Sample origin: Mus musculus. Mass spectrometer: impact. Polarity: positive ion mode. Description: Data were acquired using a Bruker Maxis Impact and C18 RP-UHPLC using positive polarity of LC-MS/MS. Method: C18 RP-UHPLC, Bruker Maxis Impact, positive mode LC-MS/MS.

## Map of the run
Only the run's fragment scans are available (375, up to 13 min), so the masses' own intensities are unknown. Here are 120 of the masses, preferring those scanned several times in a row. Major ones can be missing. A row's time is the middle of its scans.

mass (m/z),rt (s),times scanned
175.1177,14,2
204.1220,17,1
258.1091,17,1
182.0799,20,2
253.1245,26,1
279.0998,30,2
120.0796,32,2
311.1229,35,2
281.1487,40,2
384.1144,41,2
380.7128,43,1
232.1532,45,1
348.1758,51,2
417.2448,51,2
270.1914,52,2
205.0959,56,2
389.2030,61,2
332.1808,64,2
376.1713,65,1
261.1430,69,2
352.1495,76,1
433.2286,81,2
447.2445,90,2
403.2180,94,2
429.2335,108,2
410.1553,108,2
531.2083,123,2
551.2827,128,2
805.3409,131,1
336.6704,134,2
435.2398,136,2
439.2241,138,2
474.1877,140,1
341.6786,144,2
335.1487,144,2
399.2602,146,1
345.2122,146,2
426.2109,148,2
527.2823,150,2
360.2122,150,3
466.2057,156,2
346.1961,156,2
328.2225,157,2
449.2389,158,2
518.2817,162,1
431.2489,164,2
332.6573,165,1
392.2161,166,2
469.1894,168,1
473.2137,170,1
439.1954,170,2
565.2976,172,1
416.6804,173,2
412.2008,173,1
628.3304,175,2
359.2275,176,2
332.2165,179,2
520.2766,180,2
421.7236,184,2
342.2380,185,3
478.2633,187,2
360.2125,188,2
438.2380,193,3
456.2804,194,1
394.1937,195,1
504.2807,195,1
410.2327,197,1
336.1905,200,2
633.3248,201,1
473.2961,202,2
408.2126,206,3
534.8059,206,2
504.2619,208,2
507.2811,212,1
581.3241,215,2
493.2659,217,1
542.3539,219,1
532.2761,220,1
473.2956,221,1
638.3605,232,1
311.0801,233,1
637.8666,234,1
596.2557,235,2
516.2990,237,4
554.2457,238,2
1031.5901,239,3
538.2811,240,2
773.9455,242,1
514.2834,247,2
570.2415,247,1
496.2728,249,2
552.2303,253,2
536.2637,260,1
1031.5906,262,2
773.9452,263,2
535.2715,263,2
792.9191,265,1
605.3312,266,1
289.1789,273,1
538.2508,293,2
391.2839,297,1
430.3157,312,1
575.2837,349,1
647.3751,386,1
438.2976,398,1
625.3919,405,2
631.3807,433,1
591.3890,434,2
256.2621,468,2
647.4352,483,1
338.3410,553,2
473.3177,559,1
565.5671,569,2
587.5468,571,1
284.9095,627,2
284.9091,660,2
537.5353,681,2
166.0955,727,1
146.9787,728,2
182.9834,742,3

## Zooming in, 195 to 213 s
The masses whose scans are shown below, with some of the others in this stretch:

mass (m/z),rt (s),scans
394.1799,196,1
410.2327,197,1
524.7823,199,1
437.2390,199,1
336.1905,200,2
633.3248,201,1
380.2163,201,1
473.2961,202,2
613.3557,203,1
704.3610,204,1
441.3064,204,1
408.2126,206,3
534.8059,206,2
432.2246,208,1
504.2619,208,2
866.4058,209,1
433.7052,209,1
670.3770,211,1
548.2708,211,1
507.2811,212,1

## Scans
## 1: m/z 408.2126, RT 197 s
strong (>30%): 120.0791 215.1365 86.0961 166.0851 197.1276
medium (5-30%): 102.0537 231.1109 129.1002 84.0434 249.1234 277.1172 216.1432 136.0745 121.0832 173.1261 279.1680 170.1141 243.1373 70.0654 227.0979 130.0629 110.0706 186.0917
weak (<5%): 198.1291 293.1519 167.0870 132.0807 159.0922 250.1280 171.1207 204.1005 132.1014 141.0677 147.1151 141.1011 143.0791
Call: [M+H]+ of C20H29N3O6; a weak lead is Glu-Ile-Phe, CCC(C)C(NC(=O)C(N)CCC(=O)O)C(=O)NC(Cc1ccccc1)C(=O)O or something close to it. Confidence 0.52.
Annotated peaks:
  70.0654 C4H8N+
  84.0434 C4H6NO+
  86.0961 C5H12N+
  102.0537 C4H8NO2+
  110.0706 C5H8N3+
  129.1002 C6H13N2O+
  130.0629 C9H8N+
  136.0745 C8H10NO+
  166.0851 C9H12NO2+
  173.1261 C8H17N2O2+
  197.1276 C10H17N2O2+
  215.1365 C10H19N2O3+
  231.1109 C13H15N2O2+
  243.1373 C16H19O2+
  249.1234 C18H17O+
  277.1172 C14H17N2O4+
  279.1680 C15H23N2O3+

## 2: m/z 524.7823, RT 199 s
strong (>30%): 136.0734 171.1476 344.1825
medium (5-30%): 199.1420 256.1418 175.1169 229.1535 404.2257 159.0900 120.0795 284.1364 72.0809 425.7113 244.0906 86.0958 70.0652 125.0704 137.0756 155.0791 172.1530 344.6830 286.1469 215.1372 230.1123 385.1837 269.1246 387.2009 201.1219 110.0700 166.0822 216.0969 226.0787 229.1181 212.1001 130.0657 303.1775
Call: By mass alone: 159.0900 C10H11N2+, 86.0958 C5H12N+, 72.0809 C4H10N+, 70.0652 C4H8N+. Commonly read as 159.0900 (tryptophan immonium), though other structures fit.

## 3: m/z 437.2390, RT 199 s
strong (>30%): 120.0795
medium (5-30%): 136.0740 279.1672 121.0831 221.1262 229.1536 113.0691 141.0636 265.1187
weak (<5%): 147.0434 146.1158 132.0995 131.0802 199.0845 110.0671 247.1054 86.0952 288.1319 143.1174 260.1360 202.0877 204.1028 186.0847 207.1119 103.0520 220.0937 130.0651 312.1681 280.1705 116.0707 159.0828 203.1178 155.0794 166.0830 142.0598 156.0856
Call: C21H33N4O6+; most likely C21H32N4O6 as [M+H]+. No structure assigned. Confidence 0.92. Likely class: Polypeptides. A better scan would help confirm this.
Annotated peaks:
  113.0691 C5H9N2O+
  131.0802 C5H11N2O2+
  136.0740 C8H10NO+
  141.0636 C6H9N2O2+
  146.1158 C7H16NO2+
  147.0434 C9H7O2+
  199.0845 C12H11N2O+
  221.1262 C12H17N2O2+
  229.1536 C11H21N2O3+
  265.1187 C18H17O2+
  279.1672 C15H23N2O3+

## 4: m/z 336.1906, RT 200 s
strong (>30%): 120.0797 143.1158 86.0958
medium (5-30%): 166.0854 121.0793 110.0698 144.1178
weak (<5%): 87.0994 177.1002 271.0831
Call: [M+H]+ of C17H25N3O4; a weak lead is Gly-Leu-Phe, CC(C)CC(NC(=O)CN)C(=O)NC(Cc1ccccc1)C(=O)O or something close to it. Confidence 0.51.
Chance of each structure for C17H25N3O4 [M+H]+:
  29% Gly-Leu-Phe, CC(C)CC(NC(=O)CN)C(=O)NC(Cc1ccccc1)C(=O)O
  5% Gly-Phe-Leu, CC(C)CC(NC(=O)C(Cc1ccccc1)NC(=O)CN)C(=O)O
  5% Gly-Phe-Ile, CCC(C)C(NC(=O)C(Cc1ccccc1)NC(=O)CN)C(=O)O
  5% Gly-Ile-Phe, CCC(C)C(NC(=O)CN)C(=O)NC(Cc1ccccc1)C(=O)O
  56% other
Annotated peaks:
  86.0958 C5H12N+
  110.0698 C5H8N3+
  143.1158 C7H15N2O+
  166.0854 C9H12NO2+
  177.1002 C10H13N2O+

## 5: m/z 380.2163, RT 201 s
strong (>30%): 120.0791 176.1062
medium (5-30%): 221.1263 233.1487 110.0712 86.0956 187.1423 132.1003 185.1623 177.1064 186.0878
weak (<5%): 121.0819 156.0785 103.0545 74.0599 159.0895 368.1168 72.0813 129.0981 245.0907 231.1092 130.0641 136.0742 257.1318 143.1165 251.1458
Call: [M+H]+ of C19H29N3O5; a weak lead is Phe-Leu-Thr, CC(C)CC(NC(=O)C(N)Cc1ccccc1)C(=O)NC(C(=O)O)C(C)O or something close to it. Confidence 0.52.
Annotated peaks:
  74.0599 C3H8NO+
  86.0956 C5H12N+
  103.0545 C8H7+
  110.0712 C5H8N3+
  132.1003 C6H14NO2+
  156.0785 C11H10N+
  176.1062 C11H14NO+
  185.1623 C10H21N2O+
  187.1423 C9H19N2O2+
  221.1263 C12H17N2O2+
  233.1487 C10H21N2O4+

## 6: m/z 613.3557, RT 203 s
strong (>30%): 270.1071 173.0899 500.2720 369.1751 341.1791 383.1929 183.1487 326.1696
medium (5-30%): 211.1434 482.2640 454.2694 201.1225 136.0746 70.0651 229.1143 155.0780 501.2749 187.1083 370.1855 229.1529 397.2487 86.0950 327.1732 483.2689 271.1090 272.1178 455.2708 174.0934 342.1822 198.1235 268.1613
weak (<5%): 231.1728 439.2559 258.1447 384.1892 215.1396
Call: Ion formula probably C28H49N6O9+. Confidence 0.66.
Annotated peaks:
  70.0651 C4H8N+
  86.0950 C5H12N+
  136.0746 C8H10NO+
  155.0780 C5H9N5O+•
  173.0899 C7H13N2O3+
  183.1487 C10H19N2O+
  201.1225 C9H17N2O3+
  211.1434 C11H19N2O2+
  229.1143 C8H15N5O3+•
  229.1529 C11H21N2O3+
  231.1728 C16H23O+
  270.1071 C11H16N3O5+
  326.1696 C15H24N3O5+
  369.1751 C16H25N4O6+
  370.1855 C18H28NO7+
  383.1929 C19H29NO7+•
  397.2487 C17H37N2O8+
  439.2559 C26H35N2O4+
  482.2640 C27H36N3O5+
  500.2720 C27H38N3O6+

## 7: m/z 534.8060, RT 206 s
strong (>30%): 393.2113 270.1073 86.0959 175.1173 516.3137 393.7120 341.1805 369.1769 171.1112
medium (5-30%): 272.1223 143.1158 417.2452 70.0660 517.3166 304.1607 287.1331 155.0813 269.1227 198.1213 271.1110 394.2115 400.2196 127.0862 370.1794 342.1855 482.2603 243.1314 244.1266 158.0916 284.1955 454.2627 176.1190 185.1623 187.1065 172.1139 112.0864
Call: By mass alone: 127.0862 C6H11N2O+, 86.0959 C5H12N+. Commonly read as 86.0959 (leucine or isoleucine immonium), though other structures fit.

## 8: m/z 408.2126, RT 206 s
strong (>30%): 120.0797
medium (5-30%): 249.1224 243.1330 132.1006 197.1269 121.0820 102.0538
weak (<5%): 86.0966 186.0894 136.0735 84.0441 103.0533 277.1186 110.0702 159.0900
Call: C20H30N3O6+; most likely C20H29N3O6 as [M+H]+. No structure assigned. Confidence 0.98. Likely class: Polypeptides.
Annotated peaks:
  86.0966 C5H12N+
  102.0538 C4H8NO2+
  132.1006 C6H14NO2+
  136.0735 C8H10NO+
  186.0894 C12H12NO+
  197.1269 C10H17N2O2+
  243.1330 C11H19N2O4+
  249.1224 C13H17N2O3+

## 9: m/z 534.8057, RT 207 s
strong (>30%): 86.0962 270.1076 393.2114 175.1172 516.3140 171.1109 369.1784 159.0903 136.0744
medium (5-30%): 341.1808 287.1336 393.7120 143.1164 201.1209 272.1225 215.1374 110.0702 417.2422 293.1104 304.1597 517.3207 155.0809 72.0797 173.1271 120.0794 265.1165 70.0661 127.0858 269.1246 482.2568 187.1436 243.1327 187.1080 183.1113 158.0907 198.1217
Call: By mass alone: 86.0962 C5H12N+, 72.0797 C4H10N+. Commonly read as 86.0962 (leucine or isoleucine immonium), though other structures fit.

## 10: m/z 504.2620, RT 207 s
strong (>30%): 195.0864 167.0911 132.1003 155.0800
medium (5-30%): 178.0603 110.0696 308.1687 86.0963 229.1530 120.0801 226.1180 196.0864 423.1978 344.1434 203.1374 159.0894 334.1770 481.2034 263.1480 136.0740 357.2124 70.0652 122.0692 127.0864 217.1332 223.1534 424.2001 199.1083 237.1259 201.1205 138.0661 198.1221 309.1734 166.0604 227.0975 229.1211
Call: By mass alone: 127.0864 C6H11N2O+, 86.0963 C5H12N+, 70.0652 C4H8N+. Commonly read as 86.0963 (leucine or isoleucine immonium), though other structures fit.

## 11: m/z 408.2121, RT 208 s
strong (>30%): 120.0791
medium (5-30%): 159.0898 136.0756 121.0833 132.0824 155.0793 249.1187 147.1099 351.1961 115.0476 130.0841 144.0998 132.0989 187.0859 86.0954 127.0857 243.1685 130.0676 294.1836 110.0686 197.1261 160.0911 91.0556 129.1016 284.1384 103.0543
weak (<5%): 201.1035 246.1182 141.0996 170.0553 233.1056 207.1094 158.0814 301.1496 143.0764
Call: C20H30N3O6+; most likely C20H29N3O6 as [M+H]+. No structure assigned. Confidence 0.78.
Chance of each structure for C20H29N3O6 [M+H]+:
  4% Phe-Glu-Ile, CCC(C)C(NC(=O)C(CCC(=O)O)NC(=O)C(N)Cc1ccccc1)C(=O)O
  3% Phe-Glu-Leu, CC(C)CC(NC(=O)C(CCC(=O)O)NC(=O)C(N)Cc1ccccc1)C(=O)O
  3% Phe-Leu-Glu, CC(C)CC(NC(=O)C(N)Cc1ccccc1)C(=O)NC(CCC(=O)O)C(=O)O
  90% other
Annotated peaks:
  86.0954 C5H12N+
  103.0543 C8H7+
  127.0857 C6H11N2O+
  129.1016 C6H13N2O+
  130.0841 C6H12NO2+
  136.0756 C8H10NO+
  144.0998 C7H14NO2+
  155.0793 C7H11N2O2+
  159.0898 C10H11N2+
  170.0553 C6H8N3O3+
  187.0859 C11H11N2O+
  197.1261 C10H17N2O2+
  243.1685 C12H23N2O3+

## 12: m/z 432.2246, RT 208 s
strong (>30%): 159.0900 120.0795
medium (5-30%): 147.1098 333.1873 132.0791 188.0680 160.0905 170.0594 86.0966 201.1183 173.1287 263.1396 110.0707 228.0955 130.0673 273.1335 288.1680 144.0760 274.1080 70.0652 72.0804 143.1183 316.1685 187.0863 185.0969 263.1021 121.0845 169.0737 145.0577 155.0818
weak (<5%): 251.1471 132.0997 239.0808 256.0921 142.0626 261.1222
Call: [M+H]+ of C21H29N5O5; a weak lead is CC(C)CC(NC(=O)C(N)Cc1c[nH]c2ccccc12)C(=O)NC(CC(N)=O)C(=O)O or something close to it. A better scan would help confirm this. Confidence 0.50.
Annotated peaks:
  70.0652 C4H8N+
  72.0804 C4H10N+
  86.0966 C5H12N+
  110.0707 C5H8N3+
  132.0791 C9H10N+
  144.0760 C5H10N3O2+
  159.0900 C10H11N2+
  169.0737 C11H9N2+
  170.0594 C11H8NO+
  187.0863 C11H11N2O+
  228.0955 C9H14N3O4+
  239.0808 C14H11N2O2+
  251.1471 C12H19N4O2+
  256.0921 C10H14N3O5+
  261.1222 C14H17N2O3+
  263.1021 C13H15N2O4+
  273.1335 C14H17N4O2+
  288.1680 C16H22N3O2+
  333.1873 C17H25N4O3+ (C4H5NO2 lost)

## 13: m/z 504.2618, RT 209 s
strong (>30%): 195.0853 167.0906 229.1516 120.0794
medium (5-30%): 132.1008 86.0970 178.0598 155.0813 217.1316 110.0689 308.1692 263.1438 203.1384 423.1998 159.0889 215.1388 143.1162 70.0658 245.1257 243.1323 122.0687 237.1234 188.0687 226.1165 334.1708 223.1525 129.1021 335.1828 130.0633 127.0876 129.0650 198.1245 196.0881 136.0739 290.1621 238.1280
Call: By mass alone: 129.1021 C6H13N2O+, 86.0970 C5H12N+, 70.0658 C4H8N+. Commonly read as 86.0970 (leucine or isoleucine immonium), though other structures fit.

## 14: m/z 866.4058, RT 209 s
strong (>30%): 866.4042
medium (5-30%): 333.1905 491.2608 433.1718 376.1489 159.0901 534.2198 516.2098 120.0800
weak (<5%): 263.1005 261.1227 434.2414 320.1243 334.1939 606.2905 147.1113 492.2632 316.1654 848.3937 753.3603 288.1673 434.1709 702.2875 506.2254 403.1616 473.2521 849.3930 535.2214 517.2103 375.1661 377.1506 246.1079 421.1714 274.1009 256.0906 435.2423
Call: Ion formula probably C41H56N9O12+. Confidence 0.64.
Annotated peaks:
  147.1113 C6H15N2O2+
  159.0901 C10H11N2+
  848.3937 C41H54N9O11+ (H2O lost)
  849.3930 C41H55N9O11+•
  866.4042 precursor

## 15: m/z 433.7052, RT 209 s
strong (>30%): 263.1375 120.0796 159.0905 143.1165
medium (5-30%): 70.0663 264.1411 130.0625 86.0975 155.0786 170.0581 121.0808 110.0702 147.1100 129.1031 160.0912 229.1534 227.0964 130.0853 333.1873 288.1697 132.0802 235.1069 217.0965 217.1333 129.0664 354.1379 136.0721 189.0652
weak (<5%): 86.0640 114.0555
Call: By mass alone: 132.0802 C9H10N+.

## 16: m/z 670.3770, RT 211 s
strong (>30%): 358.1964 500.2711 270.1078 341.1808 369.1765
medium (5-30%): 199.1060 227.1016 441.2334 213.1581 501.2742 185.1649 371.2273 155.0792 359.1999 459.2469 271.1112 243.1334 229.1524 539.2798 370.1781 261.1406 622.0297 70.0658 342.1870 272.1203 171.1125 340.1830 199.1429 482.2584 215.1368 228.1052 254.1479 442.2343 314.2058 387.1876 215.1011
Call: By mass alone: 70.0658 C4H8N+.

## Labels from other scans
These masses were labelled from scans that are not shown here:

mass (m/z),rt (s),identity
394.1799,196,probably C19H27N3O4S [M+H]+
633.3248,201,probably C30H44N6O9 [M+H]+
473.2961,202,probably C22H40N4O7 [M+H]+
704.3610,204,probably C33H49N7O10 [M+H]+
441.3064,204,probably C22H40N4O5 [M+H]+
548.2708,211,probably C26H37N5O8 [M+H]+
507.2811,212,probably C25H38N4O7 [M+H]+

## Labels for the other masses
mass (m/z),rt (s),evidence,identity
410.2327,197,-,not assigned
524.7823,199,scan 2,not assigned
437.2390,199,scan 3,probably C21H32N4O6 [M+H]+
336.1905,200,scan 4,"tentatively Gly-Leu-Phe or an isomer, C17H25N3O4 [M+H]+"
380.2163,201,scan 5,"tentatively Phe-Leu-Thr or an isomer, C19H29N3O5 [M+H]+"
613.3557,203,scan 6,tentatively C28H49N6O9+
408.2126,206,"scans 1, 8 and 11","tentatively Glu-Ile-Phe or an isomer, C20H29N3O6 [M+H]+"
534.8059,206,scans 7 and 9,not assigned
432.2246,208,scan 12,"tentatively CC(C)CC(NC(=O)C(N)Cc1c[nH]c2ccccc12)C(=O)NC(CC(N)=O)C(=O)O or an isomer, C21H29N5O5 [M+H]+"
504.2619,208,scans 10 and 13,not assigned
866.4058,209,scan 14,tentatively C41H56N9O12+
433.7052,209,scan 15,not assigned
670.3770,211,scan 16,not assigned